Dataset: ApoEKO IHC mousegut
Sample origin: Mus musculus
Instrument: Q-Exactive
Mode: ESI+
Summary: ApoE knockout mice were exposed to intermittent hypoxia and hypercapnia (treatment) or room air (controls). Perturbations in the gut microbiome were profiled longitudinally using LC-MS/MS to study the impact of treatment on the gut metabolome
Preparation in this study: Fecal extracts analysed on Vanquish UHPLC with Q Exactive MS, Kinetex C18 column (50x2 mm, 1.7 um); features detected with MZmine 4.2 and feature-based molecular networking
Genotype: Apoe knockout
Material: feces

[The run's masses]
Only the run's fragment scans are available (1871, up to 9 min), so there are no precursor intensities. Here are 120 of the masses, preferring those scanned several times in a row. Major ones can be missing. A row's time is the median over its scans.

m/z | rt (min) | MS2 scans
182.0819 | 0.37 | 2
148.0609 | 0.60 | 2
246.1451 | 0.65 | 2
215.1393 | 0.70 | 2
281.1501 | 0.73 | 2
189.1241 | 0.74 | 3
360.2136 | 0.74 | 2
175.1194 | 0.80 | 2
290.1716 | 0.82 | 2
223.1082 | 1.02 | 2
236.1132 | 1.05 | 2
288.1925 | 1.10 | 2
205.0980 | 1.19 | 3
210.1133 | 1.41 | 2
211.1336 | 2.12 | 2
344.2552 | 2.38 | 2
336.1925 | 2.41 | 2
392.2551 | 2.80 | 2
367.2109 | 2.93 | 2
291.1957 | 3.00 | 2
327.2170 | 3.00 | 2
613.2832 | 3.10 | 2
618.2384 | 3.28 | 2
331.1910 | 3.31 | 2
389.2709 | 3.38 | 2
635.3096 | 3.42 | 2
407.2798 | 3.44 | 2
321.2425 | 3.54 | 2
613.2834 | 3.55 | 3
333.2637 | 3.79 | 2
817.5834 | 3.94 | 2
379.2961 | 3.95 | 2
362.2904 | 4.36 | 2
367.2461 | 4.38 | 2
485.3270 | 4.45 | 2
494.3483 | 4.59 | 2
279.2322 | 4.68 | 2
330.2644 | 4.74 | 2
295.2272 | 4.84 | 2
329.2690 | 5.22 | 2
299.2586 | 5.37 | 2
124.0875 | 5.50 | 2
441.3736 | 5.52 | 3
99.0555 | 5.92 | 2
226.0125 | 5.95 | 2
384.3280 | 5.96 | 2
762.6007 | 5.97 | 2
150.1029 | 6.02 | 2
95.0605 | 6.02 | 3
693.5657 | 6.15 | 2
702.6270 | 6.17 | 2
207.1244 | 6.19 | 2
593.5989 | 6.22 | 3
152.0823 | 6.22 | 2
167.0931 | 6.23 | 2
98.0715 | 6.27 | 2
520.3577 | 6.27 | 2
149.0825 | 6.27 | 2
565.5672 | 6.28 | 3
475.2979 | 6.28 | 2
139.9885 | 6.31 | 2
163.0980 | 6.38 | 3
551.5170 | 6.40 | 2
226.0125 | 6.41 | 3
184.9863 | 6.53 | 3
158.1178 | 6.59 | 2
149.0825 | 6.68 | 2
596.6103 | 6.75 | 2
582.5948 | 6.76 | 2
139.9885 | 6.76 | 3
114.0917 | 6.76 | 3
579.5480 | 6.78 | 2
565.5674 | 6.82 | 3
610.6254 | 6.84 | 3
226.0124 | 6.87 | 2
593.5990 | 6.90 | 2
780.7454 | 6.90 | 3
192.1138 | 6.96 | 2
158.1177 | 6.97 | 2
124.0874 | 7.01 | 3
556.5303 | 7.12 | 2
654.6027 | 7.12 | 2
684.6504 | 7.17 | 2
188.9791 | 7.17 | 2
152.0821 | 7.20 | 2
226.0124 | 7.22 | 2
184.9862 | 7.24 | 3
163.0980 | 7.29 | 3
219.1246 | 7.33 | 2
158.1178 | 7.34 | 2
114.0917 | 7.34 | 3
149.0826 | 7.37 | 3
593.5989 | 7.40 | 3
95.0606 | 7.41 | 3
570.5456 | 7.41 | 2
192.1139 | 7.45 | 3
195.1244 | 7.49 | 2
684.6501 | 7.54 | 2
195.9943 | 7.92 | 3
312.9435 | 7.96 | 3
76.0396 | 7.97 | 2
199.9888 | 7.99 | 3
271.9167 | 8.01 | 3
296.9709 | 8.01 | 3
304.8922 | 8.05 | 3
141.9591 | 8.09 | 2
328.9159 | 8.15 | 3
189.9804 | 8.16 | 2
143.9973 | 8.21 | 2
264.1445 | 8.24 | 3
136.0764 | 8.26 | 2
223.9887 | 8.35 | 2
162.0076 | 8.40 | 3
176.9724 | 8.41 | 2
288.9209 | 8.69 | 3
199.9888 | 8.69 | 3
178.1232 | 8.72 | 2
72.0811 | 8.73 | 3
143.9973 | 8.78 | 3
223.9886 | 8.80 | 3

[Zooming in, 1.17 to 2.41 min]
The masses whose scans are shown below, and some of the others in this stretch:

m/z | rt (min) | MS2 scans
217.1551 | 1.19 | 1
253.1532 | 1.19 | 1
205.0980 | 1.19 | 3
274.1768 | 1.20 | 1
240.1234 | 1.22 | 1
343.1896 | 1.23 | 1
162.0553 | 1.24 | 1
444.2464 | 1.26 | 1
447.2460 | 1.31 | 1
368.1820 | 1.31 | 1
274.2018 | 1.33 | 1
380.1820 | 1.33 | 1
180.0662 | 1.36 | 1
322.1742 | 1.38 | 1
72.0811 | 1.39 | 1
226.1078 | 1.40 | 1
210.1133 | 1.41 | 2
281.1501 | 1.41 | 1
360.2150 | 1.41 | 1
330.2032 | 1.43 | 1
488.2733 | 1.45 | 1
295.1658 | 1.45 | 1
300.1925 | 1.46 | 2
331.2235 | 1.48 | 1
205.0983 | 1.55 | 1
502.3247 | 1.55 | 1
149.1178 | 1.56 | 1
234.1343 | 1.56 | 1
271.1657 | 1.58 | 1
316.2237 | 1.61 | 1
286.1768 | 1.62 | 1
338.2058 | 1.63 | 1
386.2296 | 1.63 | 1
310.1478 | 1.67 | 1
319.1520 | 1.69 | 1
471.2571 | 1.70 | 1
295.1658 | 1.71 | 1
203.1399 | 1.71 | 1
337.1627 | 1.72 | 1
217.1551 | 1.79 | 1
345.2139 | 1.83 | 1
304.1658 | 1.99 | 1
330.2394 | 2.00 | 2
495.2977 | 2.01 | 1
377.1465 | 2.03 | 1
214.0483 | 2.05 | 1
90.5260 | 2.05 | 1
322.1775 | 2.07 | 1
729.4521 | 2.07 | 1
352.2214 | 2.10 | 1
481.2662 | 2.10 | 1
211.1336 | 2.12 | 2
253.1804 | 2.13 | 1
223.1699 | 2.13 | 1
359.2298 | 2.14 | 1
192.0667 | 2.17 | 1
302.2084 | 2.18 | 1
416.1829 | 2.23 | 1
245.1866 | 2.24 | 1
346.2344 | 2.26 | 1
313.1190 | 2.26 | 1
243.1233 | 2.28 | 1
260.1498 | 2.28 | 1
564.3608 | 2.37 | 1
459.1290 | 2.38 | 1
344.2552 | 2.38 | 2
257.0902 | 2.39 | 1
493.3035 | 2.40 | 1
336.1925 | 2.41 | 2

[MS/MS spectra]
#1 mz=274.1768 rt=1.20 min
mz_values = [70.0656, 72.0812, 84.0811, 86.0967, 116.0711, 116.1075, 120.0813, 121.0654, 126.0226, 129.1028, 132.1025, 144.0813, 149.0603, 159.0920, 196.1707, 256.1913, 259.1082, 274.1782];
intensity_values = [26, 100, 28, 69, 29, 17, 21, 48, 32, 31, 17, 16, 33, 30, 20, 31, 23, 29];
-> Ion C12H24N3O4+, likely [M+H]+ of C12H23N3O4; structure open. A better scan would help confirm this.
Annotated peaks: m/z 274.1782 C12H24N3O4+ (precursor); m/z 159.0920 C10H11N2+; m/z 149.0603 C9H9O2+; m/z 144.0813 C10H10N+; m/z 132.1025 C6H14NO2+ loss of C6H10N2O2; m/z 129.1028 C6H13N2O+ loss of C6H11NO3; m/z 121.0654 C8H9O+; m/z 120.0813 C8H10N+; m/z 116.1075 C6H14NO+ loss of C6H10N2O3; m/z 116.0711 C5H10NO2+ loss of C7H14N2O2; m/z 86.0967 C5H12N+ loss of C7H12N2O4; m/z 84.0811 C5H10N+ loss of C7H14N2O4; m/z 72.0812 C4H10N+; m/z 70.0656 C4H8N+

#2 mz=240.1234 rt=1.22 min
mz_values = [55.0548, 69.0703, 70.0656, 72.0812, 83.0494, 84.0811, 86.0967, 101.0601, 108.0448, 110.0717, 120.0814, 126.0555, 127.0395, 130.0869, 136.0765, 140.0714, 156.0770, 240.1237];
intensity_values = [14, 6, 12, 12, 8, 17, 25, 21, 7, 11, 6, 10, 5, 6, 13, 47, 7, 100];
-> Ion C12H18NO4+, likely [M+H]+ of C12H17NO4; structure open.
Annotated peaks: m/z 240.1237 C12H18NO4+ (precursor); m/z 140.0714 C7H10NO2+ loss of C5H8O2; m/z 136.0765 C8H10NO+ loss of C4H8O3; m/z 130.0869 C6H12NO2+ loss of C6H6O2; m/z 127.0395 C6H7O3+ loss of C6H11NO; m/z 126.0555 C6H8NO2+ loss of C6H10O2; m/z 120.0814 C8H10N+ loss of C4H8O4; m/z 108.0448 C6H6NO+ loss of C6H12O3; m/z 101.0601 C5H9O2+ loss of C7H9NO2; m/z 86.0967 C5H12N+ loss of C7H6O4; m/z 84.0811 C5H10N+ loss of C7H8O4; m/z 83.0494 C5H7O+ loss of C7H11NO3; m/z 72.0812 C4H10N+ loss of C8H8O4; m/z 70.0656 C4H8N+ loss of C8H10O4; m/z 69.0703 C5H9+ loss of C7H9NO4; m/z 55.0548 C4H7+ loss of C8H11NO4

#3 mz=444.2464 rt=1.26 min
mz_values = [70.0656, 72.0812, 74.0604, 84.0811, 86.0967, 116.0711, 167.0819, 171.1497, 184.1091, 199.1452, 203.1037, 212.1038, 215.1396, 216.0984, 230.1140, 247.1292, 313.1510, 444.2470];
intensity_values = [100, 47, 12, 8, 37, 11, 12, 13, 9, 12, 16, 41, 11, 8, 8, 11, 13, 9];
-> Ion C19H34N5O7+, likely [M+H]+ of C19H33N5O7; structure open.
Annotated peaks: m/z 444.2470 C19H34N5O7+ (precursor); m/z 313.1510 C13H21N4O5+ loss of C6H13NO2; m/z 247.1292 C10H19N2O5+ loss of C9H15N3O2; m/z 230.1140 C9H16N3O4+; m/z 216.0984 C8H14N3O4+; m/z 215.1396 C10H19N2O3+; m/z 212.1038 C9H14N3O3+; m/z 203.1037 C8H15N2O4+; m/z 199.1452 C10H19N2O2+; m/z 184.1091 C8H14N3O2+; m/z 171.1497 C9H19N2O+; m/z 167.0819 C8H11N2O2+; m/z 116.0711 C5H10NO2+; m/z 86.0967 C5H12N+; m/z 84.0811 C5H10N+; m/z 74.0604 C3H8NO+; m/z 72.0812 C4H10N+; m/z 70.0656 C4H8N+

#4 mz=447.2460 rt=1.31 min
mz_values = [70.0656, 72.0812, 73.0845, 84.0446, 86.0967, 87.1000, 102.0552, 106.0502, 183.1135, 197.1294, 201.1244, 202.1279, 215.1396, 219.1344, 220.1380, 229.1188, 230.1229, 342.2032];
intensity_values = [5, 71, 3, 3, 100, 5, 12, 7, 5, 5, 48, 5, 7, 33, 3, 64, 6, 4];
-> Ion C19H35N4O8+, likely [M+H]+ of C19H34N4O8; structure open. Class: Polypeptides.
Annotated peaks: m/z 229.1188 C10H17N2O4+; m/z 219.1344 C9H19N2O4+; m/z 215.1396 C10H19N2O3+; m/z 201.1244 C9H17N2O3+; m/z 197.1294 C10H17N2O2+; m/z 183.1135 C9H15N2O2+; m/z 106.0502 C3H8NO3+; m/z 102.0552 C4H8NO2+; m/z 86.0967 C5H12N+; m/z 72.0812 C4H10N+; m/z 70.0656 C4H8N+
Candidates for C19H34N4O8 [M+H]+, with the chance of each: CCC(C)C(NC(=O)C(CCC(=O)O)NC(=O)C(N)C(C)C)C(=O)NC(CO)C(=O)O (in silico) (16%); none of these (84%)

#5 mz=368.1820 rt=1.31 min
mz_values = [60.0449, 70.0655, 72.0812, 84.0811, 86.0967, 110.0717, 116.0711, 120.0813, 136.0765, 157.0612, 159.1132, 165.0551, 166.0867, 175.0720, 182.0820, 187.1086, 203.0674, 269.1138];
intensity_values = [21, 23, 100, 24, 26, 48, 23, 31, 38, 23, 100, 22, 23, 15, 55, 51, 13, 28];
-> Ion C17H26N3O6+, likely [M+H]+ of C17H25N3O6; structure open.
Annotated peaks: m/z 269.1138 C12H17N2O5+ loss of C5H9NO; m/z 203.0674 C7H11N2O5+ loss of C10H15NO; m/z 187.1086 C8H15N2O3+ loss of C9H11NO3; m/z 182.0820 C9H12NO3+ loss of C8H14N2O3; m/z 175.0720 C6H11N2O4+ loss of C11H15NO2; m/z 166.0867 C9H12NO2+; m/z 165.0551 C9H9O3+; m/z 159.1132 C7H15N2O2+; m/z 157.0612 C6H9N2O3+; m/z 136.0765 C8H10NO+; m/z 120.0813 C8H10N+; m/z 116.0711 C5H10NO2+; m/z 110.0717 C5H8N3+; m/z 86.0967 C5H12N+; m/z 84.0811 C5H10N+; m/z 72.0812 C4H10N+; m/z 70.0655 C4H8N+; m/z 60.0449 C2H6NO+
Candidates for C17H25N3O6 [M+H]+, with the chance of each: Val-Ser-Tyr, CC(C)C(N)C(=O)NC(CO)C(=O)NC(Cc1ccc(O)cc1)C(=O)O (43%); none of these (57%)

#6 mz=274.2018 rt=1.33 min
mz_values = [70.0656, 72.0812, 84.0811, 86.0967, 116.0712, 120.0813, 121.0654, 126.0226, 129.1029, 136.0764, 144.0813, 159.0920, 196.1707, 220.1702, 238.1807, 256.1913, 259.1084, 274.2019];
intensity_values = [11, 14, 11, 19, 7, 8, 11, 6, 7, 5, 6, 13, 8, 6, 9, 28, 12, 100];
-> Ion C14H28NO4+, likely [M+H]+ of C14H27NO4; structure open.
Annotated peaks: m/z 274.2019 C14H28NO4+ (precursor); m/z 256.1913 C14H26NO3+ loss of H2O; m/z 238.1807 C14H24NO2+ loss of 2 H2O; m/z 220.1702 C14H22NO+ loss of 3 H2O; m/z 196.1707 C12H22NO+ loss of C2H6O3; m/z 144.0813 C10H10N+; m/z 136.0764 C8H10NO+; m/z 121.0654 C8H9O+; m/z 120.0813 C8H10N+; m/z 116.0712 C5H10NO2+ loss of C9H18O2; m/z 86.0967 C5H12N+ loss of C9H16O4; m/z 84.0811 C5H10N+ loss of C9H18O4; m/z 72.0812 C4H10N+; m/z 70.0656 C4H8N+
Candidates for C14H27NO4 [M+H]+, with the chance of each: CC1NC(CCCCCC(O)CC(=O)O)CCC1O (in silico) (9%); 2-(nonylamino)pentanedioic acid, CCCCCCCCCNC(CCC(=O)O)C(=O)O (4%); none of these (87%)

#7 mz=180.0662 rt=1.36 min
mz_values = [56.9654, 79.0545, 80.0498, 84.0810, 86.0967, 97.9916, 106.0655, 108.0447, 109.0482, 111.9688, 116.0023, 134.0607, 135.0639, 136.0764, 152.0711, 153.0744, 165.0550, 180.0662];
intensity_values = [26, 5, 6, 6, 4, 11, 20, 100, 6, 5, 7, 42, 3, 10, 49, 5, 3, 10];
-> The ion is C9H10NO3+.
Annotated peaks: m/z 180.0662 C9H10NO3+ (precursor); m/z 152.0711 C8H10NO2+ loss of CO; m/z 136.0764 C8H10NO+ loss of CO2; m/z 134.0607 C8H8NO+ loss of CH2O2; m/z 108.0447 C6H6NO+ loss of C3H4O2; m/z 106.0655 C7H8N+ loss of C2H2O3; m/z 80.0498 C5H6N+ loss of C4H4O3; m/z 79.0545 C6H7+ loss of C3H3NO3
Candidates, with the chance of each: 2-[2-formyl-5-(hydroxymethyl)pyrrol-1-yl]propanoic acid, CC(C(=O)O)n1c(C=O)ccc1CO as [M+H-H2O]+ (in silico) (12%); CC1C(=O)OCc2ccc(C=O)n21 as [M+H]+ (8%); none of these (80%)

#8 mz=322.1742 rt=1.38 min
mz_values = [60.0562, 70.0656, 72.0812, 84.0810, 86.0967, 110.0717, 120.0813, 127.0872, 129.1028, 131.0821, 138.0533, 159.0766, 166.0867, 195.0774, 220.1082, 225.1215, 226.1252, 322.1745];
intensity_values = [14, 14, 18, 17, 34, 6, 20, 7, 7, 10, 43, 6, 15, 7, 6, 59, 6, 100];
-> Ion C14H25N3NaO4+, likely [M+Na]+ of C14H25N3O4; structure open.
Annotated peaks: m/z 322.1745 C14H25N3NaO4+ (precursor); m/z 225.1215 C9H18N2NaO3+ loss of C5H7NO; m/z 220.1082 C11H14N3O2+; m/z 195.0774 C9H11N2O3+; m/z 166.0867 C9H12NO2+ loss of C5H13N2NaO2; m/z 159.0766 C6H11N2O3+ loss of C8H14NNaO; m/z 138.0533 C5H9NNaO2+ loss of C9H16N2O2; m/z 131.0821 C5H11N2O2+ loss of C9H14NNaO2; m/z 129.1028 C6H13N2O+ loss of C8H12NNaO3; m/z 127.0872 C6H11N2O+ loss of C8H14NNaO3; m/z 120.0813 C8H10N+; m/z 110.0717 C5H8N3+; m/z 86.0967 C5H12N+; m/z 84.0810 C5H10N+; m/z 72.0812 C4H10N+; m/z 70.0656 C4H8N+

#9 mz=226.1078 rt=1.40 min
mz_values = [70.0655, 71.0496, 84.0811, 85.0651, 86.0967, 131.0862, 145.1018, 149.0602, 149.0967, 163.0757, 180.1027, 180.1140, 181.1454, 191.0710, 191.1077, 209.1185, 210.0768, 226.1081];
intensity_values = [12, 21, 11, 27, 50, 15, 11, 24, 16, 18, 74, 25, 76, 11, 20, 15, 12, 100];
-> Ion C11H16NO4+, likely [M+H]+ of C11H15NO4; structure open.
Annotated peaks: m/z 226.1081 C11H16NO4+ (precursor); m/z 210.0768 C10H12NO4+ loss of CH4; m/z 191.0710 C11H11O3+ loss of H2O + NH3; m/z 180.1027 C10H14NO2+ loss of CH2O2; m/z 163.0757 C10H11O2+ loss of CH5NO2; m/z 149.0967 C10H13O+ loss of CH3NO3; m/z 149.0602 C9H9O2+ loss of C2H7NO2; m/z 131.0862 C10H11+ loss of CH5NO4; m/z 86.0967 C5H12N+ loss of C6H4O4; m/z 85.0651 C5H9O+ loss of C6H7NO3; m/z 84.0811 C5H10N+ loss of C6H6O4; m/z 71.0496 C4H7O+ loss of C7H9NO3; m/z 70.0655 C4H8N+ loss of C7H8O4

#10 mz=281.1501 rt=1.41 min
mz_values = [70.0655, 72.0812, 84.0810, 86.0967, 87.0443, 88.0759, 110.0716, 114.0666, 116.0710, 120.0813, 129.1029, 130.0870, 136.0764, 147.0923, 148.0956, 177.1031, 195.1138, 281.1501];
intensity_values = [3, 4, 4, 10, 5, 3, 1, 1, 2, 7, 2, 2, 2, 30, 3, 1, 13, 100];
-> Ion formula probably C14H21N2O4+.
Annotated peaks: m/z 281.1501 C14H21N2O4+ (precursor); m/z 195.1138 C10H15N2O2+ loss of C4H6O2; m/z 177.1031 C10H13N2O+ loss of C4H8O3; m/z 147.0923 C9H11N2+ loss of C5H10O4; m/z 136.0764 C8H10NO+ loss of C6H11NO3; m/z 130.0870 C6H12NO2+ loss of C8H9NO2; m/z 129.1029 C6H13N2O+ loss of C8H8O3; m/z 120.0813 C8H10N+ loss of C6H11NO4; m/z 116.0710 C5H10NO2+ loss of C9H11NO2; m/z 88.0759 C4H10NO+ loss of C10H11NO3; m/z 87.0443 C4H7O2+ loss of C10H14N2O2; m/z 86.0967 C5H12N+ loss of C9H9NO4; m/z 84.0810 C5H10N+ loss of C9H11NO4; m/z 72.0812 C4H10N+; m/z 70.0655 C4H8N+

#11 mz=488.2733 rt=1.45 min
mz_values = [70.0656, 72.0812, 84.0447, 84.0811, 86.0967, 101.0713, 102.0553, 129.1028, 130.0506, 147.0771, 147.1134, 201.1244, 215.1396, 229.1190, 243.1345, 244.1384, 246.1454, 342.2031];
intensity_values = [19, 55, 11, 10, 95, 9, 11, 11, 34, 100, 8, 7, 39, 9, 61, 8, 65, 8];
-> Ion C21H38N5O8+, likely [M+H]+ of C21H37N5O8; structure open.
Annotated peaks: m/z 342.2031 C16H28N3O5+ loss of C5H10N2O3; m/z 246.1454 C10H20N3O4+; m/z 243.1345 C11H19N2O4+; m/z 229.1190 C10H17N2O4+; m/z 215.1396 C10H19N2O3+; m/z 201.1244 C9H17N2O3+; m/z 147.1134 C6H15N2O2+; m/z 147.0771 C5H11N2O3+; m/z 130.0506 C5H8NO3+; m/z 129.1028 C6H13N2O+; m/z 102.0553 C4H8NO2+; m/z 101.0713 C4H9N2O+; m/z 86.0967 C5H12N+; m/z 84.0811 C5H10N+; m/z 84.0447 C4H6NO+; m/z 72.0812 C4H10N+; m/z 70.0656 C4H8N+

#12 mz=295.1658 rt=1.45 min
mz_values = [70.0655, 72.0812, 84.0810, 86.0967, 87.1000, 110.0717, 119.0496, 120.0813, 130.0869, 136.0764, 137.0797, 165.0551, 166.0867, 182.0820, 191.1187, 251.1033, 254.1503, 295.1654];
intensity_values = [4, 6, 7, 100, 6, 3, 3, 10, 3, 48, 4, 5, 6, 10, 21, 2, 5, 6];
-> [M+H]+ of C15H22N2O4: H-Leu-Tyr-OH, CC(C)CC(N)C(=O)NC(Cc1ccc(O)cc1)C(=O)O, or an isomer much like it.
Annotated peaks: m/z 295.1654 C15H23N2O4+ (precursor); m/z 191.1187 C11H15N2O+ loss of C4H8O3; m/z 182.0820 C9H12NO3+ loss of C6H11NO; m/z 166.0867 C9H12NO2+ loss of C6H11NO2; m/z 165.0551 C9H9O3+ loss of C6H14N2O; m/z 136.0764 C8H10NO+ loss of C7H13NO3; m/z 120.0813 C8H10N+ loss of C7H13NO4; m/z 86.0967 C5H12N+; m/z 84.0810 C5H10N+; m/z 72.0812 C4H10N+
Candidates for C15H22N2O4 [M+H]+, with the chance of each: H-Leu-Tyr-OH, CC(C)CC(N)C(=O)NC(Cc1ccc(O)cc1)C(=O)O (45%); Ile-Tyr, CCC(C)C(N)C(=O)NC(Cc1ccc(O)cc1)C(=O)O (7%); none of these (48%)

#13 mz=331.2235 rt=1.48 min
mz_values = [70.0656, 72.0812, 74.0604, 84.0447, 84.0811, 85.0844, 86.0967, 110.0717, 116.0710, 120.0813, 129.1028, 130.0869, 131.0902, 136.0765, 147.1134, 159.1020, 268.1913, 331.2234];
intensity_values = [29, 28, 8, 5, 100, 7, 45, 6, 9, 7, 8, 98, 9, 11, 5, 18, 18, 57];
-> Ion C16H31N2O5+, likely [M+H]+ of C16H30N2O5; structure open. Class: Carboxylic acids and derivatives.
Annotated peaks: m/z 331.2234 C16H31N2O5+ (precursor); m/z 268.1913 C15H26NO3+ loss of CH5NO2; m/z 159.1020 C8H15O3+ loss of C8H16N2O2; m/z 147.1134 C6H15N2O2+ loss of C10H16O3; m/z 136.0765 C8H10NO+; m/z 130.0869 C6H12NO2+; m/z 129.1028 C6H13N2O+; m/z 120.0813 C8H10N+; m/z 116.0710 C5H10NO2+; m/z 86.0967 C5H12N+; m/z 84.0811 C5H10N+; m/z 84.0447 C4H6NO+; m/z 74.0604 C3H8NO+; m/z 72.0812 C4H10N+; m/z 70.0656 C4H8N+
Candidates for C16H30N2O5 [M+H]+, with the chance of each: NC(CCCCNC(=O)CCCCCCCCC(=O)O)C(=O)O (in silico) (12%); NCCCCC(NC(=O)CCCCCCCCC(=O)O)C(=O)O (in silico) (7%); none of these (81%)

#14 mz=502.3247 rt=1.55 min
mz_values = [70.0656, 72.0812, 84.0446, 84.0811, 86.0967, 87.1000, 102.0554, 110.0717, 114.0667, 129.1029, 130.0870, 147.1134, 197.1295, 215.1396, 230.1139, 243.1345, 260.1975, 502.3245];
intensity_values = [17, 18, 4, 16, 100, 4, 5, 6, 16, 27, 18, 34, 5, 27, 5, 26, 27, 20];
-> Ion C23H44N5O7+, likely [M+H]+ of C23H43N5O7; structure open. Class: Polypeptides.
Annotated peaks: m/z 502.3245 C23H44N5O7+ (precursor); m/z 260.1975 C12H26N3O3+; m/z 243.1345 C11H19N2O4+; m/z 230.1139 C9H16N3O4+; m/z 215.1396 C10H19N2O3+; m/z 197.1295 C10H17N2O2+; m/z 147.1134 C6H15N2O2+; m/z 130.0870 C6H12NO2+; m/z 129.1029 C6H13N2O+; m/z 114.0667 C4H8N3O+; m/z 110.0717 C5H8N3+; m/z 102.0554 C4H8NO2+; m/z 86.0967 C5H12N+; m/z 84.0811 C5H10N+; m/z 84.0446 C4H6NO+; m/z 72.0812 C4H10N+; m/z 70.0656 C4H8N+

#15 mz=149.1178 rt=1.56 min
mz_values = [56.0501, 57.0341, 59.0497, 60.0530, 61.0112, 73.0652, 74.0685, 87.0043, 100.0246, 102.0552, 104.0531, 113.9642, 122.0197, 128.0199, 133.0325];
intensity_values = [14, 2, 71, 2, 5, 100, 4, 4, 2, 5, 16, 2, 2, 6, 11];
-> Ion C7H17O3+, likely [M+H]+ of C7H16O3; structure open. Class: Organooxygen compounds.
Annotated peaks: m/z 73.0652 C4H9O+ loss of C3H8O2; m/z 59.0497 C3H7O+ loss of C4H10O2
Candidates for C7H16O3 [M+H]+, with the chance of each: 1-(1-methoxypropan-2-yloxy)propan-2-ol, COCC(C)OCC(C)O (12%); 2-(2-methoxypropoxy)propan-1-ol, COC(C)COC(C)CO (5%); none of these (83%)

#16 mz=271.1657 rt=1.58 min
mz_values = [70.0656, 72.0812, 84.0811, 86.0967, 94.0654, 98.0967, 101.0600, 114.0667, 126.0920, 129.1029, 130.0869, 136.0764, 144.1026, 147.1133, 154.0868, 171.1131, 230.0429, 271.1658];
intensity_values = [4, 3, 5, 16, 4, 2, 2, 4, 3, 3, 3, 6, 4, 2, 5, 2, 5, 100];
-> Ion formula probably C13H23N2O4+.
Annotated peaks: m/z 271.1658 C13H23N2O4+ (precursor); m/z 171.1131 C8H15N2O2+ loss of C5H8O2; m/z 154.0868 C8H12NO2+ loss of C5H11NO2; m/z 147.1133 C6H15N2O2+ loss of C7H8O2; m/z 144.1026 C7H14NO2+ loss of C6H9NO2; m/z 136.0764 C8H10NO+ loss of C5H13NO3; m/z 130.0869 C6H12NO2+ loss of C7H11NO2; m/z 129.1029 C6H13N2O+ loss of C7H10O3; m/z 126.0920 C7H12NO+ loss of C6H11NO3; m/z 101.0600 C5H9O2+ loss of C8H14N2O2; m/z 98.0967 C6H12N+ loss of C7H11NO4; m/z 94.0654 C6H8N+ loss of C7H15NO4; m/z 86.0967 C5H12N+ loss of C8H11NO4; m/z 84.0811 C5H10N+ loss of C8H13NO4; m/z 72.0812 C4H10N+ loss of C9H13NO4; m/z 70.0656 C4H8N+

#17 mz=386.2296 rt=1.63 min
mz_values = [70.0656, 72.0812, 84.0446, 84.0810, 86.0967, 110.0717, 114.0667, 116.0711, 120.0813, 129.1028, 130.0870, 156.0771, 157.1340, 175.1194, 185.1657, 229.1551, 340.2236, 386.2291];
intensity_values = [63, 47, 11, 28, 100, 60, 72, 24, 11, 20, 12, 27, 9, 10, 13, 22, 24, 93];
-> Ion C18H32N3O6+, likely [M+H]+ of C18H31N3O6; structure open.
Annotated peaks: m/z 386.2291 C18H32N3O6+ (precursor); m/z 340.2236 C17H30N3O4+ loss of CH2O2; m/z 229.1551 C11H21N2O3+ loss of C7H11NO3; m/z 185.1657 C10H21N2O+; m/z 157.1340 C8H17N2O+; m/z 156.0771 C6H10N3O2+; m/z 130.0870 C6H12NO2+; m/z 129.1028 C6H13N2O+; m/z 120.0813 C8H10N+; m/z 114.0667 C4H8N3O+; m/z 110.0717 C5H8N3+; m/z 86.0967 C5H12N+; m/z 84.0810 C5H10N+; m/z 84.0446 C4H6NO+; m/z 72.0812 C4H10N+; m/z 70.0656 C4H8N+

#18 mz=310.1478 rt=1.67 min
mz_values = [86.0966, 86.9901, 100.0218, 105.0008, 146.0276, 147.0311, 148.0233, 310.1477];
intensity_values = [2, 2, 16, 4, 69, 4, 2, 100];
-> Ion C16H24NO3S+; neutral C16H23NO3S, RDBE 6; structure open.
Annotated peaks: m/z 310.1477 C16H24NO3S+ (precursor); m/z 146.0276 C5H8NO2S+ loss of C11H16O; m/z 105.0008 C3H5O2S+; m/z 100.0218 C4H6NS+

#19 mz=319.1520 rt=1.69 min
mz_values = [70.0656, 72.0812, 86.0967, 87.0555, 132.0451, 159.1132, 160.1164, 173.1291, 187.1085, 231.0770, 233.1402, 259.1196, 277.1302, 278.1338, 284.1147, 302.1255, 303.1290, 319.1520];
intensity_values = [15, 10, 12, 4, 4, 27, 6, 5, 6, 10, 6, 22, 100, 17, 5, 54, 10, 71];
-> Ion formula probably C14H19N6O3+.
Annotated peaks: m/z 319.1520 C14H19N6O3+ (precursor); m/z 302.1255 C14H16N5O3+ loss of NH3; m/z 284.1147 C14H14N5O2+ loss of H2O + NH3; m/z 277.1302 C13H17N4O3+ loss of CH2N2; m/z 259.1196 C13H15N4O2+ loss of CH4N2O; m/z 233.1402 C12H17N4O+ loss of C2H2N2O2; m/z 231.0770 C12H11N2O3+ loss of C2H8N4; m/z 187.1085 C8H15N2O3+ loss of C6H4N4; m/z 159.1132 C7H15N2O2+ loss of C7H4N4O; m/z 87.0555 C3H7N2O+; m/z 86.0967 C5H12N+; m/z 72.0812 C4H10N+; m/z 70.0656 C4H8N+

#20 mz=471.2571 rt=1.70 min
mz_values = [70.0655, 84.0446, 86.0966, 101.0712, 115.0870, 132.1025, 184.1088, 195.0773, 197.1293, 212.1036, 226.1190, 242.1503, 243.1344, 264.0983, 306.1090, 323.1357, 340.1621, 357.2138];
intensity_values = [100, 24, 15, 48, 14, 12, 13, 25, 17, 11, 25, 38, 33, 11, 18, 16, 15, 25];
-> Ion C20H35N6O7+, likely [M+H]+ of C20H34N6O7; structure open.
Annotated peaks: m/z 357.2138 C16H29N4O5+ loss of C4H6N2O2; m/z 340.1621 C14H22N5O5+ loss of C6H13NO2; m/z 323.1357 C14H19N4O5+ loss of C6H16N2O2; m/z 264.0983 C12H14N3O4+; m/z 243.1344 C11H19N2O4+; m/z 242.1503 C11H20N3O3+; m/z 226.1190 C10H16N3O3+; m/z 212.1036 C9H14N3O3+; m/z 197.1293 C10H17N2O2+; m/z 195.0773 C9H11N2O3+; m/z 184.1088 C8H14N3O2+; m/z 132.1025 C6H14NO2+; m/z 115.0870 C5H11N2O+; m/z 101.0712 C4H9N2O+; m/z 86.0966 C5H12N+; m/z 84.0446 C4H6NO+; m/z 70.0655 C4H8N+
Candidates for C20H34N6O7 [M+H]+, with the chance of each: CC(C)CC(NC(=O)C(CCC(N)=O)NC(=O)C1CCCN1C(=O)C(N)CC(N)=O)C(=O)O (in silico) (9%); CCC(C)C(NC(=O)C(CCC(N)=O)NC(=O)C1CCCN1C(=O)C(N)CC(N)=O)C(=O)O (in silico) (4%); none of these (87%)

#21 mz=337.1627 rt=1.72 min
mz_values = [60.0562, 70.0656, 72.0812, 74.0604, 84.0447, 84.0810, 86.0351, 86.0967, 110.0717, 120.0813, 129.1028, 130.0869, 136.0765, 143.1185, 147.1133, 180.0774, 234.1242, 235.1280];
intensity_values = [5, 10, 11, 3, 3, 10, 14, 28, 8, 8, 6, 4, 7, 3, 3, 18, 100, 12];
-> Reads as metal adduct ion.

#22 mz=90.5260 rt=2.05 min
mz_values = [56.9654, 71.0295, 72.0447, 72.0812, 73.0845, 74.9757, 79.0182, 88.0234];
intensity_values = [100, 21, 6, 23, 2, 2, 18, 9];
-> Formula: undetermined. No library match.

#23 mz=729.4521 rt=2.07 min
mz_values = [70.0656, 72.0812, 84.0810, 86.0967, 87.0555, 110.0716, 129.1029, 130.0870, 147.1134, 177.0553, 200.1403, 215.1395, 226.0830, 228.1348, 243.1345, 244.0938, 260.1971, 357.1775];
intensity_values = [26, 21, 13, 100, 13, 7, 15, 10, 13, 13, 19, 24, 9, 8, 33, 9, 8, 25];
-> Low-mass fragments fit 147.1134 C6H15N2O2+, 130.0870 C6H12NO2+, 129.1029 C6H13N2O+, 110.0716 C5H8N3+, 87.0555 C3H7N2O+, 86.0967 C5H12N+, 84.0810 C5H10N+, 72.0812 C4H10N+, 70.0656 C4H8N+. Commonly read as 86.0967 (leucine or isoleucine immonium), 70.0656 (proline immonium), though other structures fit. Formula: undetermined. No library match.

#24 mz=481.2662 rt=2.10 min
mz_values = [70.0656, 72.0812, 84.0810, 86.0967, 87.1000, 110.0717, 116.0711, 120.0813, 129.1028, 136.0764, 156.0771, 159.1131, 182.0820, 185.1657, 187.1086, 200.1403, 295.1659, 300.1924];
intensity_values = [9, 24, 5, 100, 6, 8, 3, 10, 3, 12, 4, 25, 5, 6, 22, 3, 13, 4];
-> Low-mass fragments fit 159.1131 C7H15N2O2+, 136.0764 C8H10NO+, 120.0813 C8H10N+, 110.0717 C5H8N3+, 86.0967 C5H12N+, 84.0810 C5H10N+, 72.0812 C4H10N+, 70.0656 C4H8N+. Tentative formulas, best first: C23H37N4O7+ 0.26. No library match.

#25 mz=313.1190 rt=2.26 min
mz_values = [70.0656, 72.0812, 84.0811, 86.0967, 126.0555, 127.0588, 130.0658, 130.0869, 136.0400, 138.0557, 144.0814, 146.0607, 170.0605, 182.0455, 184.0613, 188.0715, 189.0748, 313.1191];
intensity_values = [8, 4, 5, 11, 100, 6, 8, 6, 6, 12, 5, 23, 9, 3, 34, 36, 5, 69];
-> [M+H]+ of C17H16N2O4; best candidate, uncertain: Calipyridone C, Cc1cc(O)cc(=O)n1C(Cc1c[nH]c2ccccc12)C(=O)O.
Annotated peaks: m/z 313.1191 C17H17N2O4+ (precursor); m/z 188.0715 C11H10NO2+ loss of C6H7NO2; m/z 184.0613 C8H10NO4+ loss of C9H7N; m/z 170.0605 C11H8NO+ loss of C6H9NO3; m/z 146.0607 C9H8NO+ loss of C8H9NO3; m/z 144.0814 C10H10N+ loss of C7H7NO4; m/z 138.0557 C7H8NO2+ loss of C10H9NO2; m/z 136.0400 C7H6NO2+ loss of C10H11NO2; m/z 130.0658 C9H8N+ loss of C8H9NO4; m/z 126.0555 C6H8NO2+ loss of C11H9NO2; m/z 84.0811 C5H10N+; m/z 70.0656 C4H8N+
Candidates for C17H16N2O4 [M+H]+, with the chance of each: Calipyridone C, Cc1cc(O)cc(=O)n1C(Cc1c[nH]c2ccccc12)C(=O)O (51%); 2-(2,6-dihydroxyanilino)-3-(1H-indol-3-yl)propanoic acid, O=C(O)C(Cc1c[nH]c2ccccc12)Nc1c(O)cccc1O (3%); none of these (46%)

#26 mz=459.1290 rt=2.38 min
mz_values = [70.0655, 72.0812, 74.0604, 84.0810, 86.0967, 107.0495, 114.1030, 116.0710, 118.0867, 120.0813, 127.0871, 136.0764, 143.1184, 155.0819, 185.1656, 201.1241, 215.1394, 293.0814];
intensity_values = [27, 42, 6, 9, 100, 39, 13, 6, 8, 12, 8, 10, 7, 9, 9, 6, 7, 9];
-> Low-mass fragments fit 155.0819 C7H11N2O2+, 143.1184 C7H15N2O+, 136.0764 C8H10NO+, 127.0871 C6H11N2O+, 120.0813 C8H10N+, 118.0867 C5H12NO2+, 116.0710 C5H10NO2+, 114.1030 C5H12N3+, 107.0495 C7H7O+, 86.0967 C5H12N+, 84.0810 C5H10N+, 74.0604 C3H8NO+, 72.0812 C4H10N+, 70.0655 C4H8N+. Commonly read as 86.0967 (leucine or isoleucine immonium), 70.0655 (proline immonium), though other structures fit. Tentative formulas, best first: C17H24N4O9P+ 0.09. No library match.

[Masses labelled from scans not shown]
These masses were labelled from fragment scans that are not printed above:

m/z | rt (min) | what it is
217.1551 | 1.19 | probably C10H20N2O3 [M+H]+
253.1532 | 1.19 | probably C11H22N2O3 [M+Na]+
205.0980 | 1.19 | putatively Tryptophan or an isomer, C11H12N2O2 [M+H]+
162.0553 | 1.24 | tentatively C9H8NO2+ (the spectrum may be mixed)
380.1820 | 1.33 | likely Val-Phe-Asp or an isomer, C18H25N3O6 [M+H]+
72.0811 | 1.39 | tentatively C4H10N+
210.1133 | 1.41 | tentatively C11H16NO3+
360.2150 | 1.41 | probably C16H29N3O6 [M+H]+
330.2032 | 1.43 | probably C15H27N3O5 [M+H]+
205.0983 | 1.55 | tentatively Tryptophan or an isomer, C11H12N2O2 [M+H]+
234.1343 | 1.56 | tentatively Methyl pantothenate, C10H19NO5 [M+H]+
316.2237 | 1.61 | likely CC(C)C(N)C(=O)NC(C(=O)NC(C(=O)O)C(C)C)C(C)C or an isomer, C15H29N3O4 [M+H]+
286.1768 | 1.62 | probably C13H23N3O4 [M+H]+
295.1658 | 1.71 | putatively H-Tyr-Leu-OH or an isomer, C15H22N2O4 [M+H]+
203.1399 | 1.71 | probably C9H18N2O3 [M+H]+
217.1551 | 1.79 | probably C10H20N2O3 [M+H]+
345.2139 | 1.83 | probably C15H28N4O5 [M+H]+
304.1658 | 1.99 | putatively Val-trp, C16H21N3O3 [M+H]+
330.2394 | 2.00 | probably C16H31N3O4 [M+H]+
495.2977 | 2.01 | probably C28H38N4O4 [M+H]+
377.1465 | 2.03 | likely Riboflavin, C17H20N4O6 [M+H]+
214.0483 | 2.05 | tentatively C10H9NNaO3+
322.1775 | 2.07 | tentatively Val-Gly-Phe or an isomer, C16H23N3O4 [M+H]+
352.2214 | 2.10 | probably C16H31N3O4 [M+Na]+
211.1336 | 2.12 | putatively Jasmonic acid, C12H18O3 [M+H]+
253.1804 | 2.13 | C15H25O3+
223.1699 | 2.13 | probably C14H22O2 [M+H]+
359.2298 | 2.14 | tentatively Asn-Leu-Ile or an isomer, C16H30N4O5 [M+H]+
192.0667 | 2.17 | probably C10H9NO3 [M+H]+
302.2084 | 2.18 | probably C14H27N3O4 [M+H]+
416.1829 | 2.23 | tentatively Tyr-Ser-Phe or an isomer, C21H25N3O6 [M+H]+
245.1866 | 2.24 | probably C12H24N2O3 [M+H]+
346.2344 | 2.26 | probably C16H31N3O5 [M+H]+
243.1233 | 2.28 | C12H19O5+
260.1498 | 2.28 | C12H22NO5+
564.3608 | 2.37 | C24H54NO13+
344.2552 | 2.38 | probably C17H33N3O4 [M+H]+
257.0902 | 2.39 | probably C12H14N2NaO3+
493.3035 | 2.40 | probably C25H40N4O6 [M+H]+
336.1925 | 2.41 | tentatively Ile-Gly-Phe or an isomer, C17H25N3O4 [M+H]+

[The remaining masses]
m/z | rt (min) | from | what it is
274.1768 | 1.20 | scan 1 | probably C12H23N3O4 [M+H]+
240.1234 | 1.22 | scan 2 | probably C12H17NO4 [M+H]+
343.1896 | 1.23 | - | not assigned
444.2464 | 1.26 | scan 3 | probably C19H33N5O7 [M+H]+
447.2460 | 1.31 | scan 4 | probably C19H34N4O8 [M+H]+
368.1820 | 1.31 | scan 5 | probably C17H25N3O6 [M+H]+
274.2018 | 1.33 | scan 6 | probably C14H27NO4 [M+H]+
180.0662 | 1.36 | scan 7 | C9H10NO3+
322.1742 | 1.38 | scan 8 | probably C14H25N3O4 [M+Na]+
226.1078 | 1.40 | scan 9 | probably C11H15NO4 [M+H]+
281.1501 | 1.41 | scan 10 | tentatively C14H21N2O4+
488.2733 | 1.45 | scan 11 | probably C21H37N5O8 [M+H]+
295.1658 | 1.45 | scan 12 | H-Leu-Tyr-OH or an isomer, C15H22N2O4 [M+H]+
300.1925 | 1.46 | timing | probably [M+H]+ of the molecule that gives 322.1742 (C14H25N3O4)
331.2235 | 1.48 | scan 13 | probably C16H30N2O5 [M+H]+
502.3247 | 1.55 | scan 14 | probably C23H43N5O7 [M+H]+
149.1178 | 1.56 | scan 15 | probably C7H16O3 [M+H]+
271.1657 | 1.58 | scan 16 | tentatively C13H23N2O4+
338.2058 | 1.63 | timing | probably [M+Na]+ of the molecule that gives 316.2237 (likely CC(C)C(N)C(=O)NC(C(=O)NC(C(=O)O)C(C)C)C(C)C or an isomer)
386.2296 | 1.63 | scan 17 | probably C18H31N3O6 [M+H]+
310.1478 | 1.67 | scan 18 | C16H24NO3S+
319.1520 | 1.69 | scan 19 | tentatively C14H19N6O3+
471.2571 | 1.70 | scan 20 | probably C20H34N6O7 [M+H]+
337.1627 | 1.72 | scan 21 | probably a metal adduct ion
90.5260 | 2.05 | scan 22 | not assigned
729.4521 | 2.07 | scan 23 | not assigned
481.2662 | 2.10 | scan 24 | not assigned
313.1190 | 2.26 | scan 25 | tentatively Calipyridone C, C17H16N2O4 [M+H]+
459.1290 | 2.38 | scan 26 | not assigned

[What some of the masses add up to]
- At 1.38 min, 2 masses probably come from one molecule, C14H25N3O4: 322.1742 [M+Na]+ and 300.1925 [M+H]+.
- At 1.61 min, 2 masses probably come from one molecule, likely CC(C)C(N)C(=O)NC(C(=O)NC(C(=O)O)C(C)C)C(C)C or an isomer (C15H29N3O4): 316.2237 [M+H]+ and 338.2058 [M+Na]+.